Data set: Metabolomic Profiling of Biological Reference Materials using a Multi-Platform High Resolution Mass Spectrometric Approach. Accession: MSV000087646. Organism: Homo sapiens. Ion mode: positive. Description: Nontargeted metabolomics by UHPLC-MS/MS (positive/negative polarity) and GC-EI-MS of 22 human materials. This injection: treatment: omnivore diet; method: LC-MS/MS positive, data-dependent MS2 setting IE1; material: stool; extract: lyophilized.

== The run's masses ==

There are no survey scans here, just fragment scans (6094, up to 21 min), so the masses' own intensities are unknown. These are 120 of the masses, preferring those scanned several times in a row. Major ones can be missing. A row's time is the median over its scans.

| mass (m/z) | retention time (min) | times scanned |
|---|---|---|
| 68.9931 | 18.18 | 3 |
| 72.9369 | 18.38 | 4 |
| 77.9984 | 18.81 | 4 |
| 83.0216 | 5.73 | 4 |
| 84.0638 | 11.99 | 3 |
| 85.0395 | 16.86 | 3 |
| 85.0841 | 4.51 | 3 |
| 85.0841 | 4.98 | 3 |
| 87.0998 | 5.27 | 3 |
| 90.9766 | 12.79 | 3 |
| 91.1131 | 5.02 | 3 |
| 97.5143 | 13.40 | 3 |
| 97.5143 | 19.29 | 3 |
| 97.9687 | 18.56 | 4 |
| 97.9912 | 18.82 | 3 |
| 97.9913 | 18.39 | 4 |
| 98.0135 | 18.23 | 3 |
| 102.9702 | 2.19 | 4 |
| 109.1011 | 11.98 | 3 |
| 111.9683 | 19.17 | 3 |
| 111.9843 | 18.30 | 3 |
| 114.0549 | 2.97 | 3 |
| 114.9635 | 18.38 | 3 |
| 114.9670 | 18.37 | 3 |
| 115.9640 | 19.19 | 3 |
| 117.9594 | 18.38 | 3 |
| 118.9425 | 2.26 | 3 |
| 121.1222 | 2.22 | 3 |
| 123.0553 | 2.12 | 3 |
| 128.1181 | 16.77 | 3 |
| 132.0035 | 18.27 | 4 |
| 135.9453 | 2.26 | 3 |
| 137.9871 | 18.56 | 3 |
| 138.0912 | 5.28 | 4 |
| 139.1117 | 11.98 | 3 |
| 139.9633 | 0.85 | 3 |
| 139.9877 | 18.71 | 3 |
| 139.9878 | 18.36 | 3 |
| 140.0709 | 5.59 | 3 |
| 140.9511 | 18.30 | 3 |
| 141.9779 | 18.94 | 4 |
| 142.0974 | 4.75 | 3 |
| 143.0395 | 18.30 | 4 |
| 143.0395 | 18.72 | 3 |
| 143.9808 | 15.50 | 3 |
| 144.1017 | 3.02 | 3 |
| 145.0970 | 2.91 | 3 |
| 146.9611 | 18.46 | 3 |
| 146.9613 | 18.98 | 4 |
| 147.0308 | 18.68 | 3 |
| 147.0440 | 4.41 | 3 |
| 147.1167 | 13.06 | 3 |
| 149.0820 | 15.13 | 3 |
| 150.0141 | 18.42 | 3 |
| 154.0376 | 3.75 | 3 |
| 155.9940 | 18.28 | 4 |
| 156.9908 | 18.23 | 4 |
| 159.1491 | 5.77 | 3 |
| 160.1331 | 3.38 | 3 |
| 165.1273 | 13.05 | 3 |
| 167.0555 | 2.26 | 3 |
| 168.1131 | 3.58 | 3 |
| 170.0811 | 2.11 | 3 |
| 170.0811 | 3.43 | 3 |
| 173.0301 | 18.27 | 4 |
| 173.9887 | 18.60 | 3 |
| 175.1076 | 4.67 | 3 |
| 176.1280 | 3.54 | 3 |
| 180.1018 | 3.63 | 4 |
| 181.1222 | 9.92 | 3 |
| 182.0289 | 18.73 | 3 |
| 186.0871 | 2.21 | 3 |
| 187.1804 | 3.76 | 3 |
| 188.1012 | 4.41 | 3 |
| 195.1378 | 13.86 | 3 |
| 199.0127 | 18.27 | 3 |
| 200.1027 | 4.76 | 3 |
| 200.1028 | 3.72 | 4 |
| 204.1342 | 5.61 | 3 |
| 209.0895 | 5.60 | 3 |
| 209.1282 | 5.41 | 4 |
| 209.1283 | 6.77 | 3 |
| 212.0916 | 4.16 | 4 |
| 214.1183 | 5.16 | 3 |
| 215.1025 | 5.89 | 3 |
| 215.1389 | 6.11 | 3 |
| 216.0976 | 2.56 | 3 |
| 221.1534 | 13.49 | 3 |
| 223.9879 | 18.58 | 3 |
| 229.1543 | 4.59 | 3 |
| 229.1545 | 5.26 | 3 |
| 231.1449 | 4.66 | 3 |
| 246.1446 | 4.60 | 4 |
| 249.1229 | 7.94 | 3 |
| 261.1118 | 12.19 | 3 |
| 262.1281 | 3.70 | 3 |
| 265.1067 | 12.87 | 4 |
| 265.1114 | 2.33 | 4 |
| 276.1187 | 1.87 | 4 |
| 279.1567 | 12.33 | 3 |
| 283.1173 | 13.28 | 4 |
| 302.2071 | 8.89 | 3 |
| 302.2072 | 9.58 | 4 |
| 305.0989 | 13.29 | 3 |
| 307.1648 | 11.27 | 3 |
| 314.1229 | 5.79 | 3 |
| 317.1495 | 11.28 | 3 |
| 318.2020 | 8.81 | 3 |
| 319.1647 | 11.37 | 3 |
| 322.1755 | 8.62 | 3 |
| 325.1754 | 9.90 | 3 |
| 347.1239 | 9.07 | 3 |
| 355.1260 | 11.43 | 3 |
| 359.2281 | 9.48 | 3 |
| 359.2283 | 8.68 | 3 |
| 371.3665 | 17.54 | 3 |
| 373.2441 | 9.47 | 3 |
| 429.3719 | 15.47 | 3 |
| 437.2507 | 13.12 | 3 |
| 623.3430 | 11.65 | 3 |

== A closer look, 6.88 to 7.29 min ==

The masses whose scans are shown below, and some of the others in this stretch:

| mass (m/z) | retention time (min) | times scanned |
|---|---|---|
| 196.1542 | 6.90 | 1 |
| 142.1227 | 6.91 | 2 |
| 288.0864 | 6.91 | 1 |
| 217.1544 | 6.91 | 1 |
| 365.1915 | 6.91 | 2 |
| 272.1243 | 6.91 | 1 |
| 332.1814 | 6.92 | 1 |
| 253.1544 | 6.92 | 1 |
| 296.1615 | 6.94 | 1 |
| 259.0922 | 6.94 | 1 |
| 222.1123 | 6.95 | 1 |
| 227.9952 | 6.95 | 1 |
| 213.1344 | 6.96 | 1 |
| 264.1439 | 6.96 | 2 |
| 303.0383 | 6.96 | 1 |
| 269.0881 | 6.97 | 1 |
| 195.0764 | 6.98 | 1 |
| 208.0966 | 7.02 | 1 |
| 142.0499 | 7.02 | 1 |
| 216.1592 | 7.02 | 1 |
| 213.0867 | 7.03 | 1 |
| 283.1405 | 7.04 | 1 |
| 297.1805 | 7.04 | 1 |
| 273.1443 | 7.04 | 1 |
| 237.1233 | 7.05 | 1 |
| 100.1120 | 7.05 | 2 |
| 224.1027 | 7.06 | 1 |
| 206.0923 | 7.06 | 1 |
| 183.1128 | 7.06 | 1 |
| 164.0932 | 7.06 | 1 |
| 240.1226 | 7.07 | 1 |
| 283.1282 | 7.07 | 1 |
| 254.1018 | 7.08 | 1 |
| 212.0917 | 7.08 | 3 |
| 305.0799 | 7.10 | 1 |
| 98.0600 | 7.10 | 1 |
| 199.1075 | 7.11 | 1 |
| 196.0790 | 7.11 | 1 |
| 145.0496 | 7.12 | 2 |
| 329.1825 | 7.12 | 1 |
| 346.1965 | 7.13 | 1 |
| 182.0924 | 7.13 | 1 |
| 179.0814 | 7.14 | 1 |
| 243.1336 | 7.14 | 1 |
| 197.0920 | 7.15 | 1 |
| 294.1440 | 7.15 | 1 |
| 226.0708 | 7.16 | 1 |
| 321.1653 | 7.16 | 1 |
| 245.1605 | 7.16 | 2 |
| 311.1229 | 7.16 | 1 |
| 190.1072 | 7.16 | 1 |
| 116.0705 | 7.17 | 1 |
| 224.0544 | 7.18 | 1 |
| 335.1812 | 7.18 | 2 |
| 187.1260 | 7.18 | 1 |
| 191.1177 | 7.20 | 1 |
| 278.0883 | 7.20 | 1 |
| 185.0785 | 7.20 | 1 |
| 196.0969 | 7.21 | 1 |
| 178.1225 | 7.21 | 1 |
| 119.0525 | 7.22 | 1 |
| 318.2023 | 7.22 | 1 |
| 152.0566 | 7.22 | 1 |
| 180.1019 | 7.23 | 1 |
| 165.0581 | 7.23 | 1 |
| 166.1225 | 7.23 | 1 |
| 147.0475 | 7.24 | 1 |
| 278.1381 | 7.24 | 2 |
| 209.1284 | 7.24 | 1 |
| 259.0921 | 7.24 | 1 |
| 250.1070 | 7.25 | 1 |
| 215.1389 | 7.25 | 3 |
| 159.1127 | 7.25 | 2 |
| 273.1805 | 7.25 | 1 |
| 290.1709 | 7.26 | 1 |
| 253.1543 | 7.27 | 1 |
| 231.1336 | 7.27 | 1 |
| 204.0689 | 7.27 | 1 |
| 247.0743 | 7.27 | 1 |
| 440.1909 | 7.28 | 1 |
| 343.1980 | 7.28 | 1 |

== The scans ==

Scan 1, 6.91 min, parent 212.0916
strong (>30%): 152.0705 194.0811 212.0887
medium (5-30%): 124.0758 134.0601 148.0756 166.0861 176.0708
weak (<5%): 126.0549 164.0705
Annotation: C10H14NO4+; most likely C10H13NO4 as [M+H]+. No structure assigned.
Candidates for C10H13NO4 [M+H]+, with the chance of each: 4-[2-formyl-5-(hydroxymethyl)pyrrol-1-yl]butanoic acid, O=Cc1ccc(CO)n1CCCC(=O)O (15%); none of these (85%)
Peak formulas, by exact mass: 124.0758 C7H10NO+ (loss of C3H4O3); 134.0601 C8H8NO+ (loss of C2H6O3); 148.0756 C9H10NO+ (loss of CH2O2 + H2O); 152.0705 C8H10NO2+ (loss of C2H4O2); 166.0861 C9H12NO2+ (loss of CH2O2); 176.0708 C10H10NO2+ (loss of 2 H2O); 194.0811 C10H12NO3+ (loss of H2O)

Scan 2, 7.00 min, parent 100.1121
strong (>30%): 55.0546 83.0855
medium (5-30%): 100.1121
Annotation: The ion is C6H14N+.
Peak formulas, by exact mass: 55.0546 C4H7+ (loss of C2H7N); 83.0855 C6H11+ (loss of NH3); 100.1121 C6H14N+ (precursor)

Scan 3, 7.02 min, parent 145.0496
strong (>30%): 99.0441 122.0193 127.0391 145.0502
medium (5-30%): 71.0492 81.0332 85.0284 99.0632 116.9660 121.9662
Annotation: The ion is C6H9O4+.
Peak formulas, by exact mass: 71.0492 C4H7O+ (loss of C2H2O3); 81.0332 C5H5O+ (loss of CH2O2 + H2O); 85.0284 C4H5O2+ (loss of C2H4O2); 99.0441 C5H7O2+ (loss of CH2O2); 127.0391 C6H7O3+ (loss of H2O); 145.0502 C6H9O4+ (precursor)

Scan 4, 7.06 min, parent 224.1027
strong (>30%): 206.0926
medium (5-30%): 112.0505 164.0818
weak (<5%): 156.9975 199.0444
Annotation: C10H14N3O3+; most likely C10H13N3O3 as [M+H]+. No structure assigned.
Peak formulas, by exact mass: 112.0505 C4H6N3O+ (loss of C6H8O2); 164.0818 C8H10N3O+ (loss of C2H4O2); 206.0926 C10H12N3O2+ (loss of H2O)

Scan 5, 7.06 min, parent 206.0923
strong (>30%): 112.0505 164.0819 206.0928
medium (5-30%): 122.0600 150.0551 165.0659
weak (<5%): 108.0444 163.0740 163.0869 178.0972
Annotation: Appears at about the same time as scan 4, and together they fit one molecule, C10H13N3O3, as [M+H]+ there and [M+H-H2O]+ here. So this ion is probably C10H12N3O2+.
Peak formulas, by exact mass: 108.0444 C6H6NO+ (loss of C4H6N2O); 112.0505 C4H6N3O+ (loss of C6H6O); 122.0600 C7H8NO+ (loss of C3H4N2O); 150.0551 C8H8NO2+ (loss of C2H4N2); 163.0869 C9H11N2O+ (loss of HNCO); 164.0819 C8H10N3O+ (loss of C2H2O); 165.0659 C8H9N2O2+ (loss of C2H3N); 178.0972 C9H12N3O+ (loss of CO); 206.0928 C10H12N3O2+ (precursor)

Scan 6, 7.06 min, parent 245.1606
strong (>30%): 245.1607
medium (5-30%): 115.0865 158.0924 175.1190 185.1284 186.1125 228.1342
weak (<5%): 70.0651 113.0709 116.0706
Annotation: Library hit: C4:0 N-Acyl Arginine; C10H20N4O3; [M+H]+; CCCC(=O)NC(CCCN=C(N)N)C(=O)O. Stereochemistry is not determined.
Peak formulas, by exact mass: 70.0651 C4H8N+ (loss of C6H13N3O3); 113.0709 C5H9N2O+ (loss of C5H12N2O2); 115.0865 C5H11N2O+ (loss of C5H10N2O2); 116.0706 C5H10NO2+ (loss of C5H11N3O); 158.0924 C6H12N3O2+ (loss of C4H9NO); 175.1190 C6H15N4O2+ (loss of C4H6O); 185.1284 C9H17N2O2+ (loss of CH4N2O); 186.1125 C9H16NO3+ (loss of CH5N3); 228.1342 C10H18N3O3+ (loss of NH3); 245.1607 C10H21N4O3+ (precursor)

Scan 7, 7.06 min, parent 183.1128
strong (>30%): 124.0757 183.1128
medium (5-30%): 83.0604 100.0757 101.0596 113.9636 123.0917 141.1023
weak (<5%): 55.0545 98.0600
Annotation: The ion is C9H15N2O2+.
Peak formulas, by exact mass: 55.0545 C4H7+ (loss of C5H8N2O2); 83.0604 C4H7N2+ (loss of C5H8O2); 98.0600 C5H8NO+ (loss of C4H7NO); 100.0757 C5H10NO+ (loss of C4H5NO); 101.0596 C5H9O2+ (loss of C4H6N2); 123.0917 C7H11N2+ (loss of C2H4O2); 124.0757 C7H10NO+ (loss of C2H5NO); 141.1023 C7H13N2O+ (loss of C2H2O); 183.1128 C9H15N2O2+ (precursor)

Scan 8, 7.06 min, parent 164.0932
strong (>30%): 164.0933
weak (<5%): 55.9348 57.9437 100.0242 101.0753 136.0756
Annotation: Best ion formula, uncertain: C7H10N5+.

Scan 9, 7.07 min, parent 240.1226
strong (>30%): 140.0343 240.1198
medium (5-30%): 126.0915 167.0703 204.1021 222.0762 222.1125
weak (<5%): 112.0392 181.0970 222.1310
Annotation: C12H18NO4+; most likely C12H17NO4 as [M+H]+. No structure assigned.
Peak formulas, by exact mass: 112.0392 C5H6NO2+ (loss of C7H12O2); 126.0915 C7H12NO+ (loss of C5H6O3); 140.0343 C6H6NO3+ (loss of C6H12O); 167.0703 C9H11O3+ (loss of C3H7NO); 204.1021 C12H14NO2+ (loss of 2 H2O); 222.1125 C12H16NO3+ (loss of H2O)

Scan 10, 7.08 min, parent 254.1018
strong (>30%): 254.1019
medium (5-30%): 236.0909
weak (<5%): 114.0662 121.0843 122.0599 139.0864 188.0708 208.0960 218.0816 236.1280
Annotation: The ion is C12H16NO5+.
Peak formulas, by exact mass: 122.0599 C7H8NO+ (loss of C5H8O4); 188.0708 C11H10NO2+; 208.0960 C11H14NO3+ (loss of CH2O2); 218.0816 C12H12NO3+ (loss of 2 H2O); 236.0909 C12H14NO4+ (loss of H2O); 254.1019 C12H16NO5+ (precursor)

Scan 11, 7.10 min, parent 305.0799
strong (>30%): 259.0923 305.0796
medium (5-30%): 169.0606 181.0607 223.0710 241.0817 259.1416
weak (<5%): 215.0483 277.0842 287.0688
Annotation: Best ion formula, uncertain: C11H17N2O6S+. This ion alone may not settle the call.
Peak formulas, by exact mass: 169.0606 C7H9N2O3+ (loss of C4H8O3S); 181.0607 C8H9N2O3+ (loss of C3H8O3S); 215.0483 C8H11N2O3S+ (loss of C3H6O3); 223.0710 C10H11N2O4+; 241.0817 C10H13N2O5+ (loss of CH4OS); 259.0923 C10H15N2O6+ (loss of CH2S); 287.0688 C11H15N2O5S+ (loss of H2O); 305.0796 C11H17N2O6S+ (precursor)

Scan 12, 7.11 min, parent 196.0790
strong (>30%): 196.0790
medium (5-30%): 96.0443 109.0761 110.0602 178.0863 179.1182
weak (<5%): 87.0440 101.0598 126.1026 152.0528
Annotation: By mass alone: 110.0602 C6H8NO+, 96.0443 C5H6NO+.

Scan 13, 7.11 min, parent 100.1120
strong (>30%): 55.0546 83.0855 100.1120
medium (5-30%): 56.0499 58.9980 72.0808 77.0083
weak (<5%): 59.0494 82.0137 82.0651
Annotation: The ion is C6H14N+.
Peak formulas, by exact mass: 55.0546 C4H7+ (loss of C2H7N); 56.0499 C3H6N+ (loss of C3H8); 72.0808 C4H10N+ (loss of C2H4); 83.0855 C6H11+ (loss of NH3); 100.1120 C6H14N+ (precursor)

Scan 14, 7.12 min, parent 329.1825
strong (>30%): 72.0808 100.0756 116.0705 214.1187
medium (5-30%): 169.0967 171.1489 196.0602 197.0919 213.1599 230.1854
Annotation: C14H25N4O5+; most likely C14H24N4O5 as [M+H]+. No structure assigned.
Candidates for C14H24N4O5 [M+H]+, with the chance of each: Val-Asn-Pro, CC(C)C(N)C(=O)NC(CC(N)=O)C(=O)N1CCCC1C(=O)O (53%); none of these (47%)
Peak formulas, by exact mass: 72.0808 C4H10N+; 100.0756 C5H10NO+; 116.0705 C5H10NO2+; 169.0967 C8H13N2O2+ (loss of C6H12N2O3); 171.1489 C9H19N2O+ (loss of C5H6N2O4); 196.0602 C9H10NO4+ (loss of C5H15N3O); 197.0919 C9H13N2O3+ (loss of C5H12N2O2); 213.1599 C11H21N2O2+ (loss of C3H4N2O3); 214.1187 C9H16N3O3+ (loss of C5H9NO2); 230.1854 C11H24N3O2+ (loss of C3HNO3)

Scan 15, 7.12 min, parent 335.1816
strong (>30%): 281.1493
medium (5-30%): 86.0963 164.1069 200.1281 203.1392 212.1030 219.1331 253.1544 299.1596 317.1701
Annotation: C14H27N2O7+; most likely C14H26N2O7 as [M+H]+. No structure assigned.
Peak formulas, by exact mass: 86.0963 C5H12N+; 164.1069 C10H14NO+; 200.1281 C10H18NO3+ (loss of C4H9NO4); 203.1392 C9H19N2O3+ (loss of C5H8O4); 219.1331 C9H19N2O4+ (loss of C5H8O3); 253.1544 C13H21N2O3+; 281.1493 C14H21N2O4+ (loss of 3 H2O); 299.1596 C14H23N2O5+ (loss of 2 H2O); 317.1701 C14H25N2O6+ (loss of H2O)

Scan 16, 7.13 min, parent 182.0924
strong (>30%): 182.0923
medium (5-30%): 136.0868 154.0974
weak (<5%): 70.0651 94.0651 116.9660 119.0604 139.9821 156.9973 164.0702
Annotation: C8H12N3O2+; most likely C8H11N3O2 as [M+H]+. No structure assigned.
Peak formulas, by exact mass: 94.0651 C6H8N+ (loss of C2H4N2O2); 136.0868 C7H10N3+ (loss of CH2O2); 154.0974 C7H12N3O+ (loss of CO); 182.0923 C8H12N3O2+ (precursor)

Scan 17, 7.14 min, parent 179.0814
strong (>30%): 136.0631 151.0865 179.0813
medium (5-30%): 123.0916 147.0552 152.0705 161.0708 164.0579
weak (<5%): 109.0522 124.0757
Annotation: The ion is C9H11N2O2+.
Peak formulas, by exact mass: 123.0916 C7H11N2+ (loss of C2O2); 124.0757 C7H10NO+ (loss of C2HNO); 136.0631 C7H8N2O+•; 147.0552 C8H7N2O+ (loss of CH4O); 151.0865 C8H11N2O+ (loss of CO); 152.0705 C8H10NO2+ (loss of HCN); 161.0708 C9H9N2O+ (loss of H2O); 164.0579 C8H8N2O2+•; 179.0813 C9H11N2O2+ (precursor)

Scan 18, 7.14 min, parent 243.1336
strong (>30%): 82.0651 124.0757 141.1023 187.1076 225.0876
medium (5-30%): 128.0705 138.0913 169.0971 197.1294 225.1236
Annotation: C11H19N2O4+; most likely C11H18N2O4 as [M+H]+. No structure assigned. Likely class: Carboxylic acids and derivatives.
Peak formulas, by exact mass: 82.0651 C5H8N+ (loss of C6H11NO4); 124.0757 C7H10NO+ (loss of C4H9NO3); 128.0705 C6H10NO2+ (loss of C5H9NO2); 138.0913 C8H12NO+ (loss of C3H7NO3); 141.1023 C7H13N2O+ (loss of C4H6O3); 169.0971 C8H13N2O2+ (loss of C3H6O2); 187.1076 C8H15N2O3+ (loss of C3H4O); 197.1294 C10H17N2O2+ (loss of CH2O2); 225.1236 C11H17N2O3+ (loss of H2O)

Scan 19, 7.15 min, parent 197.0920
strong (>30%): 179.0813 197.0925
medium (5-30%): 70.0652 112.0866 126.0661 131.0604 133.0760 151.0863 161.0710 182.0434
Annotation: The ion is C9H13N2O3+.
Peak formulas, by exact mass: 70.0652 C4H8N+ (loss of C5H5NO3); 131.0604 C8H7N2+; 133.0760 C8H9N2+ (loss of CH2O2 + H2O); 151.0863 C8H11N2O+ (loss of CH2O2); 161.0710 C9H9N2O+ (loss of 2 H2O); 179.0813 C9H11N2O2+ (loss of H2O); 197.0925 C9H13N2O3+ (precursor)

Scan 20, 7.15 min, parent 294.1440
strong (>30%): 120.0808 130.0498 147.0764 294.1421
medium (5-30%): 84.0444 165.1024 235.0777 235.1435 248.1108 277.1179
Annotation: [M+H]+ of C14H19N3O4. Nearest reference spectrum Phe-Gln, NC(=O)CCC(NC(=O)C(N)Cc1ccccc1)C(=O)O; the fit is partial, so an isomer is as likely.
Peak formulas, by exact mass: 84.0444 C4H6NO+; 120.0808 C8H10N+ (loss of C6H10N2O4); 130.0498 C5H8NO3+ (loss of C9H12N2O); 147.0764 C5H11N2O3+ (loss of C9H9NO); 165.1024 C9H13N2O+ (loss of C5H7NO3); 277.1179 C14H17N2O4+ (loss of NH3); 294.1421 C14H20N3O4+ (precursor)

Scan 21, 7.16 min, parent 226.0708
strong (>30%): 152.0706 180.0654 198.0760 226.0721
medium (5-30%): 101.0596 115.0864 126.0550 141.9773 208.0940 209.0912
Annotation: The ion is C10H12NO5+.
Peak formulas, by exact mass: 101.0596 C5H9O2+ (loss of C5H3NO3); 126.0550 C6H8NO2+ (loss of C4H4O3); 141.9773 C4NO5+ (loss of C6H12); 152.0706 C8H10NO2+ (loss of C2H2O3); 180.0654 C9H10NO3+ (loss of CH2O2); 198.0760 C9H12NO4+ (loss of CO); 226.0721 C10H12NO5+ (precursor)

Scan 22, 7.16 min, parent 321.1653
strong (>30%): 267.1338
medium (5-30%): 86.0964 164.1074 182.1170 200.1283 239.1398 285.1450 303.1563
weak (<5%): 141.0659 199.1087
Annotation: C13H25N2O7+; most likely C13H24N2O7 as [M+H]+. No structure assigned.
Peak formulas, by exact mass: 86.0964 C5H12N+; 141.0659 C6H9N2O2+ (loss of C7H16O5); 164.1074 C10H14NO+; 182.1170 C10H16NO2+ (loss of C3H9NO5); 200.1283 C10H18NO3+ (loss of C3H7NO4); 239.1398 C12H19N2O3+; 267.1338 C13H19N2O4+ (loss of 3 H2O); 285.1450 C13H21N2O5+ (loss of 2 H2O)

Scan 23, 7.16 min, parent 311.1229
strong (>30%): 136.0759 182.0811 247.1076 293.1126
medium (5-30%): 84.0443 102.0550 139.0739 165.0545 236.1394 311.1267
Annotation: Formula C14H18N2O6, ion [M+H]+. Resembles alpha-Glutamyl-Tyrosine (NC(CCC(=O)O)C(O)=NC(Cc1ccc(O)cc1)C(=O)O) but not peak for peak; possibly an isomer.
Peak formulas, by exact mass: 84.0443 C4H6NO+; 102.0550 C4H8NO2+; 136.0759 C8H10NO+ (loss of C6H9NO5); 165.0545 C9H9O3+ (loss of C5H10N2O3); 182.0811 C9H12NO3+ (loss of C5H7NO3); 247.1076 C13H15N2O3+ (loss of CH2O2 + H2O); 293.1126 C14H17N2O5+ (loss of H2O); 311.1267 C14H19N2O6+ (precursor)

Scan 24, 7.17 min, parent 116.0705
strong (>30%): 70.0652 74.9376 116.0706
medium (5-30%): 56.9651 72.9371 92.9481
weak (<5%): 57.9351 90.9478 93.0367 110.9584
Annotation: The ion is C5H10NO2+. May be an in-source fragment.
Peak formulas, by exact mass: 70.0652 C4H8N+ (loss of CH2O2); 116.0706 C5H10NO2+ (precursor)

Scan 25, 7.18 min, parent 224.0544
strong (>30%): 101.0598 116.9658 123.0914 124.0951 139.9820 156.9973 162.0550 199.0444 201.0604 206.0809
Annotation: By mass alone: 101.0598 C5H9O2+.

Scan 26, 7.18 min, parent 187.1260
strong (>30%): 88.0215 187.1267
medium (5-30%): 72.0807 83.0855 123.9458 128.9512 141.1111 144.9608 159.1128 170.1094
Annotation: Tentatively 3-cyclohexyl-1,1-dimethylthiourea, CN(C)C(=S)NC1CCCCC1 (C9H18N2S, [M+H]+). This scan alone may not settle the call.
Candidates for C9H18N2S [M+H]+, with the chance of each: 3-cyclohexyl-1,1-dimethylthiourea, CN(C)C(=S)NC1CCCCC1 (53%); none of these (47%)
Peak formulas, by exact mass: 72.0807 C4H10N+ (loss of C5H9NS); 83.0855 C6H11+ (loss of C3H8N2S); 88.0215 C3H6NS+ (loss of C6H13N); 187.1267 C9H19N2S+ (precursor)

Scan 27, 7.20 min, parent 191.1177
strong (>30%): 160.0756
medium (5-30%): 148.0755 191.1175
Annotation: [M+H]+ of C11H14N2O, probably N-Methylserotonin, CNCCc1c[nH]c2ccc(O)cc12. Likely class: Indoles and derivatives.
Candidates for C11H14N2O [M+H]+, with the chance of each: N-Methylserotonin, CNCCc1c[nH]c2ccc(O)cc12 (77%); none of these (23%)
Peak formulas, by exact mass: 148.0755 C9H10NO+ (loss of C2H5N); 160.0756 C10H10NO+ (loss of CH5N); 191.1175 C11H15N2O+ (precursor)

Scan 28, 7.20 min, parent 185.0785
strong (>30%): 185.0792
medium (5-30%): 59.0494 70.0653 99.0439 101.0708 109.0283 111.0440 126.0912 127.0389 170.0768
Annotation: By mass alone: 127.0389 C6H7O3+, 111.0440 C6H7O2+, 109.0283 C6H5O2+, 59.0494 C3H7O+.

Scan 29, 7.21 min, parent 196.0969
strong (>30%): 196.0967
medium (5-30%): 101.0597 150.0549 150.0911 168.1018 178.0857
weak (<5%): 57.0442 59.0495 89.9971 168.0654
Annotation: The ion is C10H14NO3+.
Candidates for C10H13NO3 [M+H]+, with the chance of each: 5-(2-formylpyrrol-1-yl)pentanoic acid, O=Cc1cccn1CCCCC(=O)O (in silico) (13%); none of these (87%)
Peak formulas, by exact mass: 59.0495 C3H7O+ (loss of C7H7NO2); 101.0597 C5H9O2+ (loss of C5H5NO); 150.0549 C8H8NO2+ (loss of C2H6O); 150.0911 C9H12NO+ (loss of CH2O2); 168.0654 C8H10NO3+ (loss of C2H4); 168.1018 C9H14NO2+ (loss of CO); 178.0857 C10H12NO2+ (loss of H2O); 196.0967 C10H14NO3+ (precursor)

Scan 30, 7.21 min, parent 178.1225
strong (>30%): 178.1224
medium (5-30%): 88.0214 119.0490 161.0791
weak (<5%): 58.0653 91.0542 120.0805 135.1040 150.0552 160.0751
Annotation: The ion is C11H16NO+.

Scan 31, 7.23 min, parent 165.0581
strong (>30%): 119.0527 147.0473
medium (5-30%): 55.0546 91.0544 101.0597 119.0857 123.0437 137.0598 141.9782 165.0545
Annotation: Best ion formula, uncertain: C6H13O3S+.
Peak formulas, by exact mass: 55.0546 C4H7+ (loss of C2H6O3S); 101.0597 C5H9O2+ (loss of CH4OS); 119.0527 C5H11OS+ (loss of CH2O2); 147.0473 C6H11O2S+ (loss of H2O)

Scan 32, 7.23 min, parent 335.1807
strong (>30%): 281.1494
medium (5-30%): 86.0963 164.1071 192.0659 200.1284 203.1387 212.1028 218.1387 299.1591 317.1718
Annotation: C14H27N2O7+; most likely C14H26N2O7 as [M+H]+. No structure assigned.
Peak formulas, by exact mass: 86.0963 C5H12N+; 164.1071 C10H14NO+; 200.1284 C10H18NO3+ (loss of C4H9NO4); 203.1387 C9H19N2O3+ (loss of C5H8O4); 218.1387 C10H20NO4+ (loss of C4H7NO3); 281.1494 C14H21N2O4+ (loss of 3 H2O); 299.1591 C14H23N2O5+ (loss of 2 H2O)

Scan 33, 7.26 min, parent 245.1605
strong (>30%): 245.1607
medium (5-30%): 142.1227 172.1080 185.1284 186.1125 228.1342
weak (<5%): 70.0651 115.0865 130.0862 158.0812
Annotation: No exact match. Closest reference: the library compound, CCC(=O)NC(CCCN=C(N)N)C(=O)O ([M+H]+ 231.1452), shifted by +14.0157 (+CH2). Ion C10H21N4O3+, neutral C10H20N4O3. Treat the relationship as a lead only.
Peak formulas, by exact mass: 70.0651 C4H8N+ (loss of C6H13N3O3); 115.0865 C5H11N2O+ (loss of C5H10N2O2); 130.0862 C6H12NO2+ (loss of C4H9N3O); 142.1227 C8H16NO+ (loss of C2H5N3O2); 172.1080 C7H14N3O2+ (loss of C3H7NO); 185.1284 C9H17N2O2+ (loss of CH4N2O); 186.1125 C9H16NO3+ (loss of CH5N3); 228.1342 C10H18N3O3+ (loss of NH3); 245.1607 C10H21N4O3+ (precursor)

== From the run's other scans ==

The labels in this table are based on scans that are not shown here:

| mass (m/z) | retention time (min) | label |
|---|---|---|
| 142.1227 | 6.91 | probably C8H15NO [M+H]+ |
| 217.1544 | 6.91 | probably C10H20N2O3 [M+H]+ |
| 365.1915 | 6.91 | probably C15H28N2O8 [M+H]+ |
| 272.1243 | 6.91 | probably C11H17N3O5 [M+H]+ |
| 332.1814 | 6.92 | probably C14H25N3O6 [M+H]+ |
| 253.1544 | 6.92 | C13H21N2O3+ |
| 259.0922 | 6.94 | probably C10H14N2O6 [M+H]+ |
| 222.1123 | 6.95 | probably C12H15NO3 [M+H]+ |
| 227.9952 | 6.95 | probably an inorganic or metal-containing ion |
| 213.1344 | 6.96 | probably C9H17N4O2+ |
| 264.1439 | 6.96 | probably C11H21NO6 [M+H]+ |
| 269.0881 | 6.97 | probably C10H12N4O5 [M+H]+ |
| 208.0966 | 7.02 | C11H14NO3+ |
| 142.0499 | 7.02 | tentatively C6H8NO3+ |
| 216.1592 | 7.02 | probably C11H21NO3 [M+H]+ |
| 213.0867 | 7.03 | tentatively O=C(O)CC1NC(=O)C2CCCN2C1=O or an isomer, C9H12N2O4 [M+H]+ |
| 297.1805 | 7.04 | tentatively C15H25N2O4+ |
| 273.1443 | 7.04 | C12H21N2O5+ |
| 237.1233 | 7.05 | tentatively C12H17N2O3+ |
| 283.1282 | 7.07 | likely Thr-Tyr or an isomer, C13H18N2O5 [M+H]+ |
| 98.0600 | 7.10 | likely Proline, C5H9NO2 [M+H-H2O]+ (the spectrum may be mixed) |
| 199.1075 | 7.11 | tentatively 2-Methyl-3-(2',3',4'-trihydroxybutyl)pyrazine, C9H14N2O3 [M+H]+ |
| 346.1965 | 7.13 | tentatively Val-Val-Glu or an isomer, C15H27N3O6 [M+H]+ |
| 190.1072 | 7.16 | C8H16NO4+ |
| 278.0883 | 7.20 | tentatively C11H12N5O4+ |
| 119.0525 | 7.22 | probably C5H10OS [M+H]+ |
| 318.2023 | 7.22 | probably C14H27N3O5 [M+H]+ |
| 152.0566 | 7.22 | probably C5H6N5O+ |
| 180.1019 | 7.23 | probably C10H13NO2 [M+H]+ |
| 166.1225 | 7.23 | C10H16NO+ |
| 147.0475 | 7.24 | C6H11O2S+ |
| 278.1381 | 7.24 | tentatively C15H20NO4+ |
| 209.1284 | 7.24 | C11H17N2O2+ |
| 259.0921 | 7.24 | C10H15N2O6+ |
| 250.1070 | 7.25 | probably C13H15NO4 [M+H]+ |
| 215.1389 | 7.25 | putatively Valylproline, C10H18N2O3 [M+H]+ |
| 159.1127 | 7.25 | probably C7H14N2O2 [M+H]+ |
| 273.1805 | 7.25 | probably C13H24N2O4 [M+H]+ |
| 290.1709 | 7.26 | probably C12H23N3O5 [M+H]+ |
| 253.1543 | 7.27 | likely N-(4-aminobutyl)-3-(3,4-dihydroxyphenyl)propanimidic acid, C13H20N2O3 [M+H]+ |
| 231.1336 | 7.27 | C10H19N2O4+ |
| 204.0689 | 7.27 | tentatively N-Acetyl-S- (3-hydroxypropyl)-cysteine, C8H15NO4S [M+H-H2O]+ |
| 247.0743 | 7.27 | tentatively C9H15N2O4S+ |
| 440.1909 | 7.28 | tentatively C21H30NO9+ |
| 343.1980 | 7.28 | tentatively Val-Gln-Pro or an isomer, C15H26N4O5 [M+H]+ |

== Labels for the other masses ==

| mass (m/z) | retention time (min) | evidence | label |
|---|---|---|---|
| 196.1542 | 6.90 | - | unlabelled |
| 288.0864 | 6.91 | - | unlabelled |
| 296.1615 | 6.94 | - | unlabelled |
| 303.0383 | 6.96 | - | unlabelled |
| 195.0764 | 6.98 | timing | probably [M+H-H2O]+ of the molecule that gives 213.0867 (tentatively O=C(O)CC1NC(=O)C2CCCN2C1=O or an isomer) |
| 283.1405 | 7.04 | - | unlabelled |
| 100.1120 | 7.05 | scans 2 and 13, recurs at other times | C6H14N+ (perhaps background, or a peak's tail) |
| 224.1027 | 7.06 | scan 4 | probably C10H13N3O3 [M+H]+ |
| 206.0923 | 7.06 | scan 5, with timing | probably [M+H-H2O]+ of the molecule that gives 224.1027 (C10H13N3O3) |
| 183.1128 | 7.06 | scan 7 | C9H15N2O2+ |
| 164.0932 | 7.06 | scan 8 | tentatively C7H10N5+ |
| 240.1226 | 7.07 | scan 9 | probably C12H17NO4 [M+H]+ |
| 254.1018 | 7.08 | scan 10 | C12H16NO5+ |
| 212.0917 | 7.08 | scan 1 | probably C10H13NO4 [M+H]+ |
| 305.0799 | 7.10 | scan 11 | tentatively C11H17N2O6S+ |
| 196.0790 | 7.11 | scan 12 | unlabelled |
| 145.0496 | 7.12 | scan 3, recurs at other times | C6H9O4+ (perhaps background, or a peak's tail) |
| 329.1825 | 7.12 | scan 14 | probably C14H24N4O5 [M+H]+ |
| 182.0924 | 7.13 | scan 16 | probably C8H11N3O2 [M+H]+ |
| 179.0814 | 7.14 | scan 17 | C9H11N2O2+ |
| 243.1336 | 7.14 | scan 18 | probably C11H18N2O4 [M+H]+ |
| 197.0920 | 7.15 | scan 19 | C9H13N2O3+ |
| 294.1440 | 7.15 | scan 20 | tentatively Phe-Gln or an isomer, C14H19N3O4 [M+H]+ |
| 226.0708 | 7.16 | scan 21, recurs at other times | C10H12NO5+ (perhaps background, or a peak's tail) |
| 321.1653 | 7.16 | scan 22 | probably C13H24N2O7 [M+H]+ |
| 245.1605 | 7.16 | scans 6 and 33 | putatively C4:0 N-Acyl Arginine, C10H20N4O3 [M+H]+ |
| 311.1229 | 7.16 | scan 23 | tentatively alpha-Glutamyl-Tyrosine or an isomer, C14H18N2O6 [M+H]+ |
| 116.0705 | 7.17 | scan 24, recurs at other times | C5H10NO2+ (perhaps background, or a peak's tail) |
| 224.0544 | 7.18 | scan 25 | unlabelled |
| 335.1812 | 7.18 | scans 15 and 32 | probably C14H26N2O7 [M+H]+ |
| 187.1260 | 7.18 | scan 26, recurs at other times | tentatively 3-cyclohexyl-1,1-dimethylthiourea, C9H18N2S [M+H]+ (perhaps background, or a peak's tail) |
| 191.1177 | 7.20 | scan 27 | likely N-Methylserotonin, C11H14N2O [M+H]+ |
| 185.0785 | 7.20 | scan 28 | unlabelled |
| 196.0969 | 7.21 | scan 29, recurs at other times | C10H14NO3+ (perhaps background, or a peak's tail) |
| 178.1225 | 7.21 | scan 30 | probably C11H16NO+ |
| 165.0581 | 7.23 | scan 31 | tentatively C6H13O3S+ |

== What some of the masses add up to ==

- At 7.03 min, 2 masses probably come from one molecule, tentatively O=C(O)CC1NC(=O)C2CCCN2C1=O or an isomer (C9H12N2O4): 213.0867 [M+H]+ and 195.0764 [M+H-H2O]+.
- At 7.06 min, 2 masses probably come from one molecule, C10H13N3O3: 224.1027 [M+H]+ and 206.0923 [M+H-H2O]+.